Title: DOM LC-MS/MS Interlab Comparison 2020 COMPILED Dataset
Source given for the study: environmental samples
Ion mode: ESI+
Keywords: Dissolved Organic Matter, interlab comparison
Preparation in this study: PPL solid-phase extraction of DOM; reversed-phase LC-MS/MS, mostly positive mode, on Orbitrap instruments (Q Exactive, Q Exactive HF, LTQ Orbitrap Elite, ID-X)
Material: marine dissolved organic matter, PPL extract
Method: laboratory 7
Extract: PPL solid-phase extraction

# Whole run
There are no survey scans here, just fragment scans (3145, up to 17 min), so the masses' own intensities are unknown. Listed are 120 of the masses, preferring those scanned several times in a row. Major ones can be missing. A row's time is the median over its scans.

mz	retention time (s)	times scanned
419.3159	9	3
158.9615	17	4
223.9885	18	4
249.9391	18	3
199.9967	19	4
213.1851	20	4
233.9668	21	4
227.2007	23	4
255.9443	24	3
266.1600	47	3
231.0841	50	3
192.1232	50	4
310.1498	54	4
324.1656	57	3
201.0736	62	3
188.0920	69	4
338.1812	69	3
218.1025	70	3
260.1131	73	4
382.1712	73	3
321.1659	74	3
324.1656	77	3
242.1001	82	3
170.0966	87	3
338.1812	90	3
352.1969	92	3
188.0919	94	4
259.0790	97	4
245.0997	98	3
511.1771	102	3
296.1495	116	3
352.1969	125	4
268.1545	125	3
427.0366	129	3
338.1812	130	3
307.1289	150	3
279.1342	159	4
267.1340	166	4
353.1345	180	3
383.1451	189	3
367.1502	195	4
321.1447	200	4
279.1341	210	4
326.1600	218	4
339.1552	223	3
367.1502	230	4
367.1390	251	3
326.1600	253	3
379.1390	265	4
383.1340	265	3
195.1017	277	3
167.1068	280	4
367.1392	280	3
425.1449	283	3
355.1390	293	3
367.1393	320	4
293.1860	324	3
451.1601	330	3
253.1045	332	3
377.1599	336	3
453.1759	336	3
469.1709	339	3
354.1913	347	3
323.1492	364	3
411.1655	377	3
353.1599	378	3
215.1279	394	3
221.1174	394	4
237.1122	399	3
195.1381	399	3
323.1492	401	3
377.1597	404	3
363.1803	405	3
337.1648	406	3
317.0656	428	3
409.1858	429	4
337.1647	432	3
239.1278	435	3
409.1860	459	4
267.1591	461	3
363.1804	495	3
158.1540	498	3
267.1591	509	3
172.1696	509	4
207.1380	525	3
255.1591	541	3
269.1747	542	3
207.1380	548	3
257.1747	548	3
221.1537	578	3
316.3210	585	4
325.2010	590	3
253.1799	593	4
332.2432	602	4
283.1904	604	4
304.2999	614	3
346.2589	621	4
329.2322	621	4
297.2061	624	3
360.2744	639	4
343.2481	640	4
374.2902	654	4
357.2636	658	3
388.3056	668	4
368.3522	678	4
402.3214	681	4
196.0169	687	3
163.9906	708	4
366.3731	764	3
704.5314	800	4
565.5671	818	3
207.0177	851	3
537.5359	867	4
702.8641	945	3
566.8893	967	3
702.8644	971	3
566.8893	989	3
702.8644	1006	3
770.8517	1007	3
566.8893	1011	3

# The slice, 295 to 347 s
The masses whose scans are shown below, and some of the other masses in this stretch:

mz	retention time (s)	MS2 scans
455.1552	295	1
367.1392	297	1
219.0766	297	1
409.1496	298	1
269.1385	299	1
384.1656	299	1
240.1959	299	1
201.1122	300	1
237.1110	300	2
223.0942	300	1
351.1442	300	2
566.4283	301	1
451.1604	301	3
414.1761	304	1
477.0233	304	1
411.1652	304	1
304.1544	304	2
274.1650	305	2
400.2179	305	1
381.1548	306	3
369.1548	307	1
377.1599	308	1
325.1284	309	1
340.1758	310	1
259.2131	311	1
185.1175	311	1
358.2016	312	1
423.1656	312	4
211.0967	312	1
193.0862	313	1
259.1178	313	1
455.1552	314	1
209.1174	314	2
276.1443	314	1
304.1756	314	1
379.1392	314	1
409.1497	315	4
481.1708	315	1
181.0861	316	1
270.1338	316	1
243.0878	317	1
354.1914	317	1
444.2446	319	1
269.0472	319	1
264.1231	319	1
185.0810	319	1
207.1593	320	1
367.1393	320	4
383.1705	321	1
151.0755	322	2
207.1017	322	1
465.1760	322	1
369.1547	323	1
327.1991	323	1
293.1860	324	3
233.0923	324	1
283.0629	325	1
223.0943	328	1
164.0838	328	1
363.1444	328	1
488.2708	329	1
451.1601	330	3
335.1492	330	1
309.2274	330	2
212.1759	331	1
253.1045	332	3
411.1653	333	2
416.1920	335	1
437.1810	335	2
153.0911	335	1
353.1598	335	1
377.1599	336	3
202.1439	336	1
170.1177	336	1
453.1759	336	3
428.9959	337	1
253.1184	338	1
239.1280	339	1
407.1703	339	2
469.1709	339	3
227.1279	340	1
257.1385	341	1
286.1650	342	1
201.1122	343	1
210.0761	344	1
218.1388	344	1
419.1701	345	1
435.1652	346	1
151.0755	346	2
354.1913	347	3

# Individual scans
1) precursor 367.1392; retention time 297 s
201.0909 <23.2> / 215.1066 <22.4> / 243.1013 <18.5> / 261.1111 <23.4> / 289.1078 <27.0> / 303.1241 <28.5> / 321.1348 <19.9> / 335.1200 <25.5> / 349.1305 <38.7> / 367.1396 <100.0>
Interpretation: Ion C18H23O8+, likely [M+H]+ of C18H22O8; structure open. Confidence 0.95.
Fragment ions:
201.0909: C13H13O2+ (loss of C5H10O6)
215.1066: C14H15O2+ (loss of C4H8O6)
289.1078: C16H17O5+ (loss of C2H6O3)
303.1241: C17H19O5+ (loss of CH2O2 + H2O)
321.1348: C17H21O6+ (loss of CH2O2)
367.1396: C18H23O8+ precursor

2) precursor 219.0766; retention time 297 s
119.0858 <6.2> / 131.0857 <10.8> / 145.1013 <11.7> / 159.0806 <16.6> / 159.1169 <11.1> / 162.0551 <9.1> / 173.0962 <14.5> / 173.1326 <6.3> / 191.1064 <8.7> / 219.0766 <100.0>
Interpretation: Ion formula probably C11H11N2O3+.

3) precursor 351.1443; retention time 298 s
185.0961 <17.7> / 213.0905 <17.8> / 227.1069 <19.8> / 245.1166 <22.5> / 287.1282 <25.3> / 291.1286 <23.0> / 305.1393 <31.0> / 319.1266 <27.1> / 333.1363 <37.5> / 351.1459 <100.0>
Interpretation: Ion C18H23O7+, likely [M+H]+ of C18H22O7; structure open. Confidence 0.96.
Fragment ions:
185.0961: C13H13O+ (loss of C5H10O6)
227.1069: C15H15O2+ (loss of C3H8O5)
287.1282: C17H19O4+ (loss of CH2O2 + H2O)
305.1393: C17H21O5+ (loss of CH2O2)
351.1459: C18H23O7+ precursor

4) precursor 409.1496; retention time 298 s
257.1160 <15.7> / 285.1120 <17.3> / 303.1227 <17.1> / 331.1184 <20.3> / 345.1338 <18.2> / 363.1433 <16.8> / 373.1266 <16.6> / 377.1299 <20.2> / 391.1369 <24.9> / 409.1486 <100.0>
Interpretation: Ion C20H25O9+, likely [M+H]+ of C20H24O9; structure open.

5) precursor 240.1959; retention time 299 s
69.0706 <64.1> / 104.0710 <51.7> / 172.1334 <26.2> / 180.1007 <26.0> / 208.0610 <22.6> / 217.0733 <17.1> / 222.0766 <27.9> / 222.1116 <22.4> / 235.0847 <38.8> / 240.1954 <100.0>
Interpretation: Ion C14H26NO2+, likely [M+H]+ of C14H25NO2; structure open.

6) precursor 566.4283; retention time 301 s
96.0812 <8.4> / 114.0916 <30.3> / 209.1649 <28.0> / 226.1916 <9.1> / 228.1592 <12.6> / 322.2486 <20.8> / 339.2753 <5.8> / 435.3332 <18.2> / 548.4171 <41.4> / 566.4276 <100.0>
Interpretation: Ion formula probably C30H56N5O5+. Confidence 0.87.
Fragment ions:
96.0812: C6H10N+
114.0916: C6H12NO+
209.1649: C12H21N2O+
226.1916: C12H24N3O+
435.3332: C24H43N4O3+ (loss of C6H13NO2)
566.4276: C30H56N5O5+ precursor

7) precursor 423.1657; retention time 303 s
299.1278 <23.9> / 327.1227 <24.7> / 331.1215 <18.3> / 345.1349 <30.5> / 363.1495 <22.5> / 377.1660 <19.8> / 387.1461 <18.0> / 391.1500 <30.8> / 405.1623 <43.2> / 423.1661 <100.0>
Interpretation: Ion C21H27O9+, likely [M+H]+ of C21H26O9; structure open.

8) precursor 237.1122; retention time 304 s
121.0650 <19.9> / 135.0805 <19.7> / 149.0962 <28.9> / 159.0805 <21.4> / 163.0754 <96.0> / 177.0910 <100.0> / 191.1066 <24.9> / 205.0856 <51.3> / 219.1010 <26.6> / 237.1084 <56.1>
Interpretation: Mass differences fit CH4O to 205.0856, CH2O2 to 191.1066, C2H4O2 to 177.0910. Small ions: 149.0962 C10H13O+, 135.0805 C9H11O+, 121.0650 C8H9O+.

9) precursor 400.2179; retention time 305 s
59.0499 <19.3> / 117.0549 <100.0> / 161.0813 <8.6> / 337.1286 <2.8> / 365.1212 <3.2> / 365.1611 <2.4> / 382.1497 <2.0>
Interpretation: Ion C16H34NO10+, likely [M+NH4]+ of C16H30O10; structure open. Confidence 0.94.
Fragment ions:
59.0499: C3H7O+
117.0549: C5H9O3+
161.0813: C7H13O4+
Ranked candidates for C16H30O10 [M+NH4]+:
0.47 COC(=O)COCCOCCOCCOCCOCCOCC(=O)OC
0.04 O=C(O)CCOCCOCCOCCOCCOCCOCCC(=O)O
0.49 none of these

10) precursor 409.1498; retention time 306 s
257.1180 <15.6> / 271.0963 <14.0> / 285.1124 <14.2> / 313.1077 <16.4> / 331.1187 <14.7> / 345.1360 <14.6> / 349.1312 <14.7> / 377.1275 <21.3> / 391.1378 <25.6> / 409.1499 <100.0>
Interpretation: Ion formula probably C20H25O9+. Confidence 0.88.
Fragment ions:
257.1180: C16H17O3+ (loss of C4H8O6)
285.1124: C17H17O4+ (loss of C3H8O5)
313.1077: C18H17O5+
331.1187: C18H19O6+ (loss of C2H6O3)
409.1499: C20H25O9+ precursor

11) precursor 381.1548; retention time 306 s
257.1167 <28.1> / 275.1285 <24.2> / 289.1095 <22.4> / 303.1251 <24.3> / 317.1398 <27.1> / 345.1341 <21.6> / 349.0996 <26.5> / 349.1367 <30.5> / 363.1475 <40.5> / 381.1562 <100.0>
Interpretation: Ion C19H25O8+, likely [M+H]+ of C19H24O8; structure open. Confidence 0.94.
Fragment ions:
275.1285: C16H19O4+ (loss of C3H6O4)
317.1398: C18H21O5+ (loss of CH2O2 + H2O)
345.1341: C19H21O6+ (loss of 2 H2O)
381.1562: C19H25O8+ precursor

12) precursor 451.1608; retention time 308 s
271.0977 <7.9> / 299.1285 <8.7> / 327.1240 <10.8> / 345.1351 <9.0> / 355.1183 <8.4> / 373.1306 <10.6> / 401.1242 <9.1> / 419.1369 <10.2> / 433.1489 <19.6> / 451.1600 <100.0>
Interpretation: Ion formula probably C22H27O10+. Confidence 0.84.
Fragment ions:
271.0977: C16H15O4+ (loss of C6H12O6)
299.1285: C18H19O4+ (loss of C4H8O6)
327.1240: C19H19O5+ (loss of C3H8O5)
345.1351: C19H21O6+ (loss of C3H6O4)
355.1183: C20H19O6+
401.1242: C21H21O8+
451.1600: C22H27O10+ precursor

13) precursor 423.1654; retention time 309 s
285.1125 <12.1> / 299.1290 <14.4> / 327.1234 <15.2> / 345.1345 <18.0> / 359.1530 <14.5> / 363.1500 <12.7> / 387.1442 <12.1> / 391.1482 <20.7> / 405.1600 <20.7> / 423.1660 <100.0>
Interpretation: Ion C21H27O9+, likely [M+H]+ of C21H26O9; structure open. Confidence 0.86.
Fragment ions:
285.1125: C17H17O4+ (loss of C4H10O5)
299.1290: C18H19O4+ (loss of C3H8O5)
327.1234: C19H19O5+
345.1345: C19H21O6+ (loss of C2H6O3)
387.1442: C21H23O7+ (loss of 2 H2O)
423.1660: C21H27O9+ precursor

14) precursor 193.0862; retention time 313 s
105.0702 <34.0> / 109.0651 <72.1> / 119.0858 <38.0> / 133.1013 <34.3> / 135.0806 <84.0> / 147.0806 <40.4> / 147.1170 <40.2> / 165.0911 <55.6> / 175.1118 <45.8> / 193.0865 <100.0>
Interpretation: Composition C11H13O3+; not identified further. Confidence 1.00.
Fragment ions:
105.0702: C8H9+ (loss of C3H4O3)
109.0651: C7H9O+ (loss of C4H4O2)
119.0858: C9H11+ (loss of C2H2O3)
135.0806: C9H11O+ (loss of C2H2O2)
147.0806: C10H11O+ (loss of CH2O2)
165.0911: C10H13O2+ (loss of CO)
193.0865: C11H13O3+ precursor

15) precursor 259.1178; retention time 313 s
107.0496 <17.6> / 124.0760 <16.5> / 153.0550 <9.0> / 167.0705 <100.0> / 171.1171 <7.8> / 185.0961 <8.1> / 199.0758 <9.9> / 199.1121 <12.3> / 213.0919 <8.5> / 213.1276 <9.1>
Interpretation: Ion C12H19O6+, likely [M+H]+ of C12H18O6; structure open. This scan alone may not settle the call. Confidence 0.91.
Fragment ions:
107.0496: C7H7O+ (loss of C5H12O5)
153.0550: C8H9O3+ (loss of C4H10O3)
167.0705: C9H11O3+ (loss of C3H8O3)

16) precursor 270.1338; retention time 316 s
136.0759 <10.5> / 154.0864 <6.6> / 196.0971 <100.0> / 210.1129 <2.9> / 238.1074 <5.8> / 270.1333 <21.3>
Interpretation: Composition C13H20NO5+; not identified further. Confidence 1.00.
Fragment ions:
136.0759: C8H10NO+ (loss of C5H10O4)
154.0864: C8H12NO2+ (loss of C5H8O3)
196.0971: C10H14NO3+ (loss of C3H6O2)
238.1074: C12H16NO4+ (loss of CH4O)
270.1333: C13H20NO5+ precursor

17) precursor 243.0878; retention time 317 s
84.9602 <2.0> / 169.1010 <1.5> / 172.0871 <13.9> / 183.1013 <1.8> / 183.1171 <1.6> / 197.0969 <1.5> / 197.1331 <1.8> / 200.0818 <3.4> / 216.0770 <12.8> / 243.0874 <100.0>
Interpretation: lumichrome, Cc1cc2nc3[nH]c(=O)[nH]c(=O)c3nc2cc1C or a close isomer (C12H10N4O2, [M+H]+). Confidence 0.95. Class: Pteridines and derivatives.
Fragment ions:
172.0871: C10H10N3+ (loss of C2HNO2)
200.0818: C11H10N3O+ (loss of HNCO)
216.0770: C11H10N3O2+ (loss of HCN)
243.0874: C12H11N4O2+ precursor
Ranked candidates for C12H10N4O2 [M+H]+:
0.48 lumichrome, Cc1cc2nc3[nH]c(=O)[nH]c(=O)c3nc2cc1C
0.07 8,9-dimethyl-1H-pyrimido[5,4-c]cinnoline-2,4-dione, Cc1cc2nnc3c(=O)[nH]c(=O)[nH]c3c2cc1C
0.45 none of these

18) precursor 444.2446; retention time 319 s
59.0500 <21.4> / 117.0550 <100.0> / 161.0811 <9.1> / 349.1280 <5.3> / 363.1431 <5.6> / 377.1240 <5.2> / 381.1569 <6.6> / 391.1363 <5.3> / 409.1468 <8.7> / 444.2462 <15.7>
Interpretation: Tentatively COC(=O)COCCOCCOCCOCCOCCOCCOCC(=O)OC or a related isomer (C18H34O11, [M+NH4]+). Confidence 0.51. Class: Carboxylic acids and derivatives.
Fragment ions:
59.0500: C3H7O+
117.0550: C5H9O3+
161.0811: C7H13O4+
444.2462: C18H38NO11+ precursor
Ranked candidates for C18H34O11 [M+NH4]+:
0.34 COC(=O)COCCOCCOCCOCCOCCOCCOCC(=O)OC
0.04 O=C(O)CCOCCOCCOCCOCCOCCOCCOCCC(=O)O
0.62 none of these

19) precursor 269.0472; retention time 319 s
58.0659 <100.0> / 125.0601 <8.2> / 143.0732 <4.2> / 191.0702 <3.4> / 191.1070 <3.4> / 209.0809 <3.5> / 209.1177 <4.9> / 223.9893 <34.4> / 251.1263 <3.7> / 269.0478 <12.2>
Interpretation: Mass differences fit C2H7N to 223.9893. Small ions: 125.0601 C7H9O2+.

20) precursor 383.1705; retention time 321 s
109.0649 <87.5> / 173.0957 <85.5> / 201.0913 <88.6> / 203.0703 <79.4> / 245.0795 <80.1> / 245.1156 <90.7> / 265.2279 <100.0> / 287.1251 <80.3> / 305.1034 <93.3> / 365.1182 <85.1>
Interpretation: Ion C19H27O8+, likely [M+H]+ of C19H26O8; structure open. This scan alone may not settle the call. Confidence 0.91.
Fragment ions:
109.0649: C7H9O+
173.0957: C12H13O+
201.0913: C13H13O2+ (loss of C6H14O6)
203.0703: C12H11O3+ (loss of C7H16O5)
305.1034: C16H17O6+

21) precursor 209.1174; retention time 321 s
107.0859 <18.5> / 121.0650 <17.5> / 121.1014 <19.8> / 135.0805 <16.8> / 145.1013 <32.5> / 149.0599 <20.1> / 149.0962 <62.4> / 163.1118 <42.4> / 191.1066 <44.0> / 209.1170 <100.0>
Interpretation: Tentatively 12-hydroxyjasmonic acid, O=C(O)CC1CCC(=O)C1CC=CCCO or a related isomer (C12H18O4, [M+H-H2O]+). Confidence 0.62.
Fragment ions:
107.0859: C8H11+ (loss of C4H6O3)
121.0650: C8H9O+ (loss of C4H8O2)
121.1014: C9H13+ (loss of C3H4O3)
135.0805: C9H11O+ (loss of C3H6O2)
145.1013: C11H13+ (loss of CH2O2 + H2O)
149.0599: C9H9O2+ (loss of C3H8O)
149.0962: C10H13O+ (loss of C2H4O2)
163.1118: C11H15O+ (loss of CH2O2)
191.1066: C12H15O2+ (loss of H2O)
209.1170: C12H17O3+ precursor
Ranked candidates for C12H18O4 [M+H-H2O]+:
0.22 12-hydroxyjasmonic acid, O=C(O)CC1CCC(=O)C1CC=CCCO
0.06 4'-hydroxyjasmonic acid, CC(O)C=CCC1C(=O)CCC1CC(=O)O
0.72 none of these

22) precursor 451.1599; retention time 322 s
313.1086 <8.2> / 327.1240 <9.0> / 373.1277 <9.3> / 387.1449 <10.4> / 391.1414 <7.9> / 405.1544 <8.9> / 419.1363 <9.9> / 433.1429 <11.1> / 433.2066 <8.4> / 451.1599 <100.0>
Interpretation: Composition C22H27O10+; not identified further. Confidence 0.90.
Fragment ions:
313.1086: C18H17O5+ (loss of C4H10O5)
327.1240: C19H19O5+ (loss of C3H8O5)
387.1449: C21H23O7+ (loss of CH2O2 + H2O)
419.1363: C21H23O9+ (loss of CH4O)
451.1599: C22H27O10+ precursor

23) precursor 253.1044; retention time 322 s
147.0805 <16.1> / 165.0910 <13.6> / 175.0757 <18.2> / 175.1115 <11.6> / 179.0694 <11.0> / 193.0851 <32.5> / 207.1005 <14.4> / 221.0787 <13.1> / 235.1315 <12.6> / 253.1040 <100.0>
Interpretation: Composition C11H18NaO5+; not identified further. Another ion of the same compound would help confirm this. Confidence 0.95.
Fragment ions:
147.0805: C10H11O+
165.0910: C10H13O2+
175.0757: C11H11O2+
179.0694: C8H12NaO3+ (loss of C3H6O2)
193.0851: C9H14NaO3+ (loss of C2H4O2)
207.1005: C10H16NaO3+ (loss of CH2O2)
221.0787: C10H14NaO4+ (loss of CH4O)
253.1040: C11H18NaO5+ precursor

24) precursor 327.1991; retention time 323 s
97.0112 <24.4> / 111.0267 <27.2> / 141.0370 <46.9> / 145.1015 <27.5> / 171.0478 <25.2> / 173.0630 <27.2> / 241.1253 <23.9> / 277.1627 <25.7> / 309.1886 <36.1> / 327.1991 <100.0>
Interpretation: Composition C18H31O3S+; not identified further. Confidence 0.97.
Fragment ions:
97.0112: C5H5S+
111.0267: C6H7S+
141.0370: C7H9OS+ (loss of C11H22O2)
145.1015: C11H13+
171.0478: C8H11O2S+ (loss of C10H20O)
173.0630: C8H13O2S+ (loss of C10H18O)
277.1627: C17H25OS+
309.1886: C18H29O2S+ (loss of H2O)
327.1991: C18H31O3S+ precursor

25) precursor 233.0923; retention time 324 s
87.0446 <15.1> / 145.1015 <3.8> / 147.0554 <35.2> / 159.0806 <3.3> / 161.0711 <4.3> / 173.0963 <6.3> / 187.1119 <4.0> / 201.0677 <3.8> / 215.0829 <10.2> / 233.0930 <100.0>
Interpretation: Ion C12H13N2O3+, likely [M+H]+ of C12H12N2O3; structure open. Confidence 0.95.
Fragment ions:
87.0446: C4H7O2+ (loss of C8H6N2O)
145.1015: C11H13+ (loss of CN2O3)
147.0554: C8H7N2O+ (loss of C4H6O2)
159.0806: C11H11O+ (loss of CH2N2O2)
161.0711: C9H9N2O+ (loss of C3H4O2)
215.0829: C12H11N2O2+ (loss of H2O)
233.0930: C12H13N2O3+ precursor

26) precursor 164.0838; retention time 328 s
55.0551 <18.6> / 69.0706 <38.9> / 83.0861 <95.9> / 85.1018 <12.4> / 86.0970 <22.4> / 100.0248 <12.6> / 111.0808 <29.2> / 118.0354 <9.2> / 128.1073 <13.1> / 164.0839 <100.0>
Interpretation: Mass differences fit HCl to 128.1073. Small ions: 128.1073 C7H14NO+, 111.0808 C7H11O+, 86.0970 C5H12N+, 85.1018 C6H13+, 83.0861 C6H11+. Possible markers: 86.0970 (leucine or isoleucine immonium).

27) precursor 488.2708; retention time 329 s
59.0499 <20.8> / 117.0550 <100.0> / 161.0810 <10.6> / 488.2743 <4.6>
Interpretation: Ion C20H42NO12+, likely [M+NH4]+ of C20H38O12; structure open. Confidence 0.94. Class: Carboxylic acids and derivatives.
Fragment ions:
59.0499: C3H7O+
117.0550: C5H9O3+
161.0810: C7H13O4+
488.2743: C20H42NO12+ precursor
Ranked candidates for C20H38O12 [M+NH4]+:
0.46 COC(=O)COCCOCCOCCOCCOCCOCCOCCOCC(=O)OC
0.08 O=C(O)CCOCCOCCOCCOCCOCCOCCOCCOCCC(=O)O
0.46 none of these

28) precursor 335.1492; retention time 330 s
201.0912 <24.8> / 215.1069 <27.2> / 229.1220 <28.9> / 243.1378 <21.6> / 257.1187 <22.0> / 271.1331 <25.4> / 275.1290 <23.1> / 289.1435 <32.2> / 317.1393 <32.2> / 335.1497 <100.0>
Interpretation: Composition C18H23O6+; not identified further. Confidence 1.00.
Fragment ions:
201.0912: C13H13O2+ (loss of C5H10O4)
215.1069: C14H15O2+ (loss of C4H8O4)
257.1187: C16H17O3+ (loss of C2H6O3)
271.1331: C17H19O3+ (loss of CH2O2 + H2O)
275.1290: C16H19O4+ (loss of C2H4O2)
289.1435: C17H21O4+ (loss of CH2O2)
317.1393: C18H21O5+ (loss of H2O)
335.1497: C18H23O6+ precursor

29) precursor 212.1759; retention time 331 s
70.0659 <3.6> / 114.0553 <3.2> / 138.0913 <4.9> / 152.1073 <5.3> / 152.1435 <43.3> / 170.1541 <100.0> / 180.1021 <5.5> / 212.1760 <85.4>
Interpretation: Ion C11H22N3O+, likely [M+H]+ of C11H21N3O; structure open. Confidence 0.80.
Fragment ions:
138.0913: C8H12NO+ (loss of C3H10N2)
152.1073: C9H14NO+ (loss of C2H8N2)
152.1435: C10H18N+ (loss of CH4N2O)
170.1541: C10H20NO+ (loss of CH2N2)
212.1760: C11H22N3O+ precursor

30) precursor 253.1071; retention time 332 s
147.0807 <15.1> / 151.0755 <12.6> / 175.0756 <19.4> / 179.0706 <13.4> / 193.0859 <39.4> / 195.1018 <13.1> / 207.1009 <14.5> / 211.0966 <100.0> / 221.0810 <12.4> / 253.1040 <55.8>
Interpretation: Mass differences fit CH4O to 221.0810, C2H2O to 211.0966, C2H4O2 to 193.0859.

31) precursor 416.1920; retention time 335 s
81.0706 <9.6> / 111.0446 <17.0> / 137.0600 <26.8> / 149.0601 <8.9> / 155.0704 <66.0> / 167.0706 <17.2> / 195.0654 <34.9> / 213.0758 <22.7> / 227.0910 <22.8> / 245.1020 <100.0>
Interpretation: Ion C19H30NO9+, likely [M+NH4]+ of C19H26O9; structure open. Confidence 0.99.
Fragment ions:
81.0706: C6H9+
111.0446: C6H7O2+
137.0600: C8H9O2+
149.0601: C9H9O2+
155.0704: C8H11O3+
167.0706: C9H11O3+
195.0654: C10H11O4+
213.0758: C10H13O5+
245.1020: C11H17O6+ (loss of C8H13NO3)

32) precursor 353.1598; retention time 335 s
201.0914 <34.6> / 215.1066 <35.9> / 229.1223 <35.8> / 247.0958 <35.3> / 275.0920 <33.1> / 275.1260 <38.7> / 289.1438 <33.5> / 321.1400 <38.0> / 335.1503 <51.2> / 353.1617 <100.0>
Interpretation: Ion C18H25O7+, likely [M+H]+ of C18H24O7; structure open. Confidence 0.91.
Fragment ions:
201.0914: C13H13O2+ (loss of C5H12O5)
215.1066: C14H15O2+ (loss of C4H10O5)
229.1223: C15H17O2+ (loss of C3H8O5)
275.0920: C15H15O5+
289.1438: C17H21O4+ (loss of CH2O2 + H2O)
335.1503: C18H23O6+ (loss of H2O)
353.1617: C18H25O7+ precursor

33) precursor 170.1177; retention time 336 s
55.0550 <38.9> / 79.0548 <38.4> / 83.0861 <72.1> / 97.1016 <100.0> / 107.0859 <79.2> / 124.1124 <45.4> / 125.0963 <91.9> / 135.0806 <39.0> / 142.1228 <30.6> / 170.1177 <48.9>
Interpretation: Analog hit: Azelaic acid | O=C(O)CCCCCCCC(=O)O | [M+H-H2O]+ | delta -0.9840 | +HN -O. (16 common, 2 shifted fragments) That gives C9H16NO2+. The formula is firmer than the structure.
Fragment ions:
55.0550: C4H7+ (loss of C5H9NO2)
79.0548: C6H7+ (loss of C3H9NO2)
83.0861: C6H11+ (loss of C3H5NO2)
97.1016: C7H13+ (loss of C2H3NO2)
107.0859: C8H11+ (loss of CH5NO2)
124.1124: C8H14N+ (loss of CH2O2)
125.0963: C8H13O+ (loss of CH3NO)
135.0806: C9H11O+ (loss of H2O + NH3)
170.1177: C9H16NO2+ precursor

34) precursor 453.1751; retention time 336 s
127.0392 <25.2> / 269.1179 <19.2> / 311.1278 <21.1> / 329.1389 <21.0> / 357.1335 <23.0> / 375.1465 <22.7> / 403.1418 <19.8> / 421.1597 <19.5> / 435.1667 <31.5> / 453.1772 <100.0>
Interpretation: Ion formula probably C22H29O10+. Confidence 0.56.
Fragment ions:
127.0392: C6H7O3+
269.1179: C17H17O3+ (loss of C5H12O7)
329.1389: C19H21O5+ (loss of C3H8O5)
357.1335: C20H21O6+
435.1667: C22H27O9+ (loss of H2O)
453.1772: C22H29O10+ precursor

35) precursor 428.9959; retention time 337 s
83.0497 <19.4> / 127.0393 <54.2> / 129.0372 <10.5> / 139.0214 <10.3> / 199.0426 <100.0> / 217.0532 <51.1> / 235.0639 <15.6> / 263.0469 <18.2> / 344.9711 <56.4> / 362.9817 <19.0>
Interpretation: Small ions: 127.0393 C6H7O3+, 83.0497 C5H7O+.

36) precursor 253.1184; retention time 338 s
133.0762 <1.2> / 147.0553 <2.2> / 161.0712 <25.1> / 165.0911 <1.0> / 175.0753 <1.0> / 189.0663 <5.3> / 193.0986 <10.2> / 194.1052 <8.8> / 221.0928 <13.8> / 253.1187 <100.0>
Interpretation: Ion C12H17N2O4+, likely [M+H]+ of C12H16N2O4; structure open. Confidence 0.99.
Fragment ions:
133.0762: C8H9N2+ (loss of C4H8O4)
147.0553: C8H7N2O+ (loss of C4H10O3)
161.0712: C9H9N2O+ (loss of C3H8O3)
165.0911: C10H13O2+ (loss of C2H4N2O2)
175.0753: C11H11O2+ (loss of CH6N2O2)
189.0663: C10H9N2O2+
193.0986: C10H13N2O2+ (loss of C2H4O2)
194.1052: C10H14N2O2+•
221.0928: C11H13N2O3+ (loss of CH4O)
253.1187: C12H17N2O4+ precursor

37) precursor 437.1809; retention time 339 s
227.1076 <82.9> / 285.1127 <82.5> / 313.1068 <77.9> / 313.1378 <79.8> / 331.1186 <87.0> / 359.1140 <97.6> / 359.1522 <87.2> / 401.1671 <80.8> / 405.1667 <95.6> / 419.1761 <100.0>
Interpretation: Ion formula probably C22H29O9+. Confidence 0.80.
Fragment ions:
227.1076: C15H15O2+
285.1127: C17H17O4+ (loss of C5H12O5)
331.1186: C18H19O6+ (loss of C4H10O3)
359.1140: C19H19O7+
Ranked candidates for C22H28O9 [M+H]+:
0.37 holocanthone, CC(=O)OC1C(=O)OC2CC3C(C)=CC(=O)C(O)C3(C)C3C4(O)OCC23C1C(C)C4O
0.08 COC(=O)C(CC(=O)O)C1(C)CCC2C(=O)OC(c3ccoc3)CC2(C)C1C(=O)OC
0.04 COC(=O)CC(C(=O)OC)C1(C)CCC2C(=O)OC(c3ccoc3)CC2C1C(=O)OC
0.51 none of these

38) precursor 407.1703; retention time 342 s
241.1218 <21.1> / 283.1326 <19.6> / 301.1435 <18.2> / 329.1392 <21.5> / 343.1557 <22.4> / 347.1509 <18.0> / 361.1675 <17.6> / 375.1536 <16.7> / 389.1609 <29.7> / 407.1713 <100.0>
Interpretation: Ion C21H27O8+, likely [M+H]+ of C21H26O8; structure open. Confidence 0.94.
Fragment ions:
301.1435: C18H21O4+ (loss of C3H6O4)
329.1392: C19H21O5+ (loss of C2H6O3)
343.1557: C20H23O5+ (loss of CH2O2 + H2O)
347.1509: C19H23O6+ (loss of C2H4O2)
389.1609: C21H25O7+ (loss of H2O)
407.1713: C21H27O8+ precursor
Ranked candidates for C21H26O8 [M+H]+:
0.13 Ailantinol A, COC(=O)C(C)C1CC(=O)OC2CC3C(C)=CC(=O)C(O)C3(C)C3C(=O)OCC213
0.87 none of these

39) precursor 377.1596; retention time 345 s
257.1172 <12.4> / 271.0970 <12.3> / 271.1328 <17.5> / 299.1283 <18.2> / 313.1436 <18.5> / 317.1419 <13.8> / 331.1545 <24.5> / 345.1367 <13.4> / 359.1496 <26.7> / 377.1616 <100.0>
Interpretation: Ion C20H25O7+, likely [M+H]+ of C20H24O7; structure open. Confidence 0.75.
Fragment ions:
257.1172: C16H17O3+ (loss of C4H8O4)
271.0970: C16H15O4+ (loss of C4H10O3)
299.1283: C18H19O4+ (loss of C2H6O3)
313.1436: C19H21O4+ (loss of CH2O2 + H2O)
331.1545: C19H23O5+ (loss of CH2O2)
359.1496: C20H23O6+ (loss of H2O)
377.1616: C20H25O7+ precursor

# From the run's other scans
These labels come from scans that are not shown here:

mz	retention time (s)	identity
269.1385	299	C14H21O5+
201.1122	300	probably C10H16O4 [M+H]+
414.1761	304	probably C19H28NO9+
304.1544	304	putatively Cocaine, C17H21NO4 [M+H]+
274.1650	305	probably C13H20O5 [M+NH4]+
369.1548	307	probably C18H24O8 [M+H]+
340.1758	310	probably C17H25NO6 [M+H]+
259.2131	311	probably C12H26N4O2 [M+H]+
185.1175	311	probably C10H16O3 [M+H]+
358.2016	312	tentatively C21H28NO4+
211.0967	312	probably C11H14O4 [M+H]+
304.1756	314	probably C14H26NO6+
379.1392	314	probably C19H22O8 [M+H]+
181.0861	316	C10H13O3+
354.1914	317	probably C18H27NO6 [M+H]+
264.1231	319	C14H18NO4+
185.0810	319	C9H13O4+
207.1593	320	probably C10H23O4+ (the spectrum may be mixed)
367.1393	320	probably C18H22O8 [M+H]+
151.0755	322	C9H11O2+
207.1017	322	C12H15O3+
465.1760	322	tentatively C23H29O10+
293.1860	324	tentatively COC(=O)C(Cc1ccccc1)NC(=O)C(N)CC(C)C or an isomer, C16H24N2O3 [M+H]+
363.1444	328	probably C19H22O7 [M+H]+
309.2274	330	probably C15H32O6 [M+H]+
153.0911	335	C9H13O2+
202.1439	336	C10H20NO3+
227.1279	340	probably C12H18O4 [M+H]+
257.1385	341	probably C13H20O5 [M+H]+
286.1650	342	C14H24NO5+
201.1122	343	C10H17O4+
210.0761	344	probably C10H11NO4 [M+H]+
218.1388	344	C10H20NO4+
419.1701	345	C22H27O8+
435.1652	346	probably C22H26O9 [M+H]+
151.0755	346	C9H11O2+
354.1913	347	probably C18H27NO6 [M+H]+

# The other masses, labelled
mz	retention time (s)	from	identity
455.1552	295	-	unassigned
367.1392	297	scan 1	probably C18H22O8 [M+H]+
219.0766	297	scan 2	tentatively C11H11N2O3+
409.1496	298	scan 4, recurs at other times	probably C20H24O9 [M+H]+ (perhaps background, or a peak's tail)
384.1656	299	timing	probably [M+NH4]+ of the molecule that gives 367.1392 (C18H22O8)
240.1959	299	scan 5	probably C14H25NO2 [M+H]+
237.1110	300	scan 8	unassigned
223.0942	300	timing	probably [M+Na]+ of the molecule that gives 201.1122 (C10H16O4)
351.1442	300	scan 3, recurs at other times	probably C18H22O7 [M+H]+ (perhaps background, or a peak's tail)
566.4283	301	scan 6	tentatively C30H56N5O5+
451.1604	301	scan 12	tentatively C22H27O10+
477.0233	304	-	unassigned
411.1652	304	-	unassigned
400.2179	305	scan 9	probably C16H30O10 [M+NH4]+
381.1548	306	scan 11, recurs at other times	probably C19H24O8 [M+H]+ (perhaps background, or a peak's tail)
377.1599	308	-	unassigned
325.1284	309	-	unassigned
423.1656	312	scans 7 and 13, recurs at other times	probably C21H26O9 [M+H]+ (perhaps background, or a peak's tail)
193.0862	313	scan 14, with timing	probably [M+H-H2O]+ of the molecule that gives 211.0967 (C11H14O4)
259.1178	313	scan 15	probably C12H18O6 [M+H]+
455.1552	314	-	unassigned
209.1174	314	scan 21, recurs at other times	tentatively 12-hydroxyjasmonic acid or an isomer, C12H18O4 [M+H-H2O]+ (perhaps background, or a peak's tail)
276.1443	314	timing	probably [M+NH4]+ of the molecule that gives 259.1178 (C12H18O6)
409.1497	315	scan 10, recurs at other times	tentatively C20H25O9+ (perhaps background, or a peak's tail)
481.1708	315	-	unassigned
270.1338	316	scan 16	C13H20NO5+
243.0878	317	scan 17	lumichrome or an isomer, C12H10N4O2 [M+H]+
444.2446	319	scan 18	tentatively COC(=O)COCCOCCOCCOCCOCCOCCOCC(=O)OC or an isomer, C18H34O11 [M+NH4]+, usually a lab contaminant
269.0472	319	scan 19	unassigned
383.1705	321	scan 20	probably C19H26O8 [M+H]+
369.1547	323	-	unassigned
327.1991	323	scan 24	C18H31O3S+
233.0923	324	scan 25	probably C12H12N2O3 [M+H]+
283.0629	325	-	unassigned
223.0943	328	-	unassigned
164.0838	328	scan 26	unassigned
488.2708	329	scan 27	probably C20H38O12 [M+NH4]+
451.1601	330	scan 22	C22H27O10+
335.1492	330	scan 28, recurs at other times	C18H23O6+ (perhaps background, or a peak's tail)
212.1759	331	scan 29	probably C11H21N3O [M+H]+
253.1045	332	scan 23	probably C11H18NaO5+
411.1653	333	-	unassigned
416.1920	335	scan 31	probably C19H26O9 [M+NH4]+
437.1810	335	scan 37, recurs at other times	tentatively C22H29O9+ (perhaps background, or a peak's tail)
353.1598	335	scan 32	probably C18H24O7 [M+H]+
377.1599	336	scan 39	probably C20H24O7 [M+H]+
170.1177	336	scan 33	C9H16NO2+
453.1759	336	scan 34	tentatively C22H29O10+
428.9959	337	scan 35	unassigned
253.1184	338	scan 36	probably C12H16N2O4 [M+H]+
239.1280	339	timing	probably [M+H-H2O]+ of the molecule that gives 257.1385 (C13H20O5)
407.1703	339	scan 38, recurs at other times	probably C21H26O8 [M+H]+ (perhaps background, or a peak's tail)
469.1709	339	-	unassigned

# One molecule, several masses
- At 297 s, 2 masses probably come from one molecule, C18H22O8: 367.1392 [M+H]+ and 384.1656 [M+NH4]+.
- At 300 s, 2 masses probably come from one molecule, C10H16O4: 201.1122 [M+H]+ and 223.0942 [M+Na]+.
- At 312 s, 2 masses probably come from one molecule, C11H14O4: 211.0967 [M+H]+ and 193.0862 [M+H-H2O]+.
- At 313 s, 2 masses probably come from one molecule, C12H18O6: 259.1178 [M+H]+ and 276.1443 [M+NH4]+.
- At 341 s, 2 masses probably come from one molecule, C13H20O5: 257.1385 [M+H]+ and 239.1280 [M+H-H2O]+.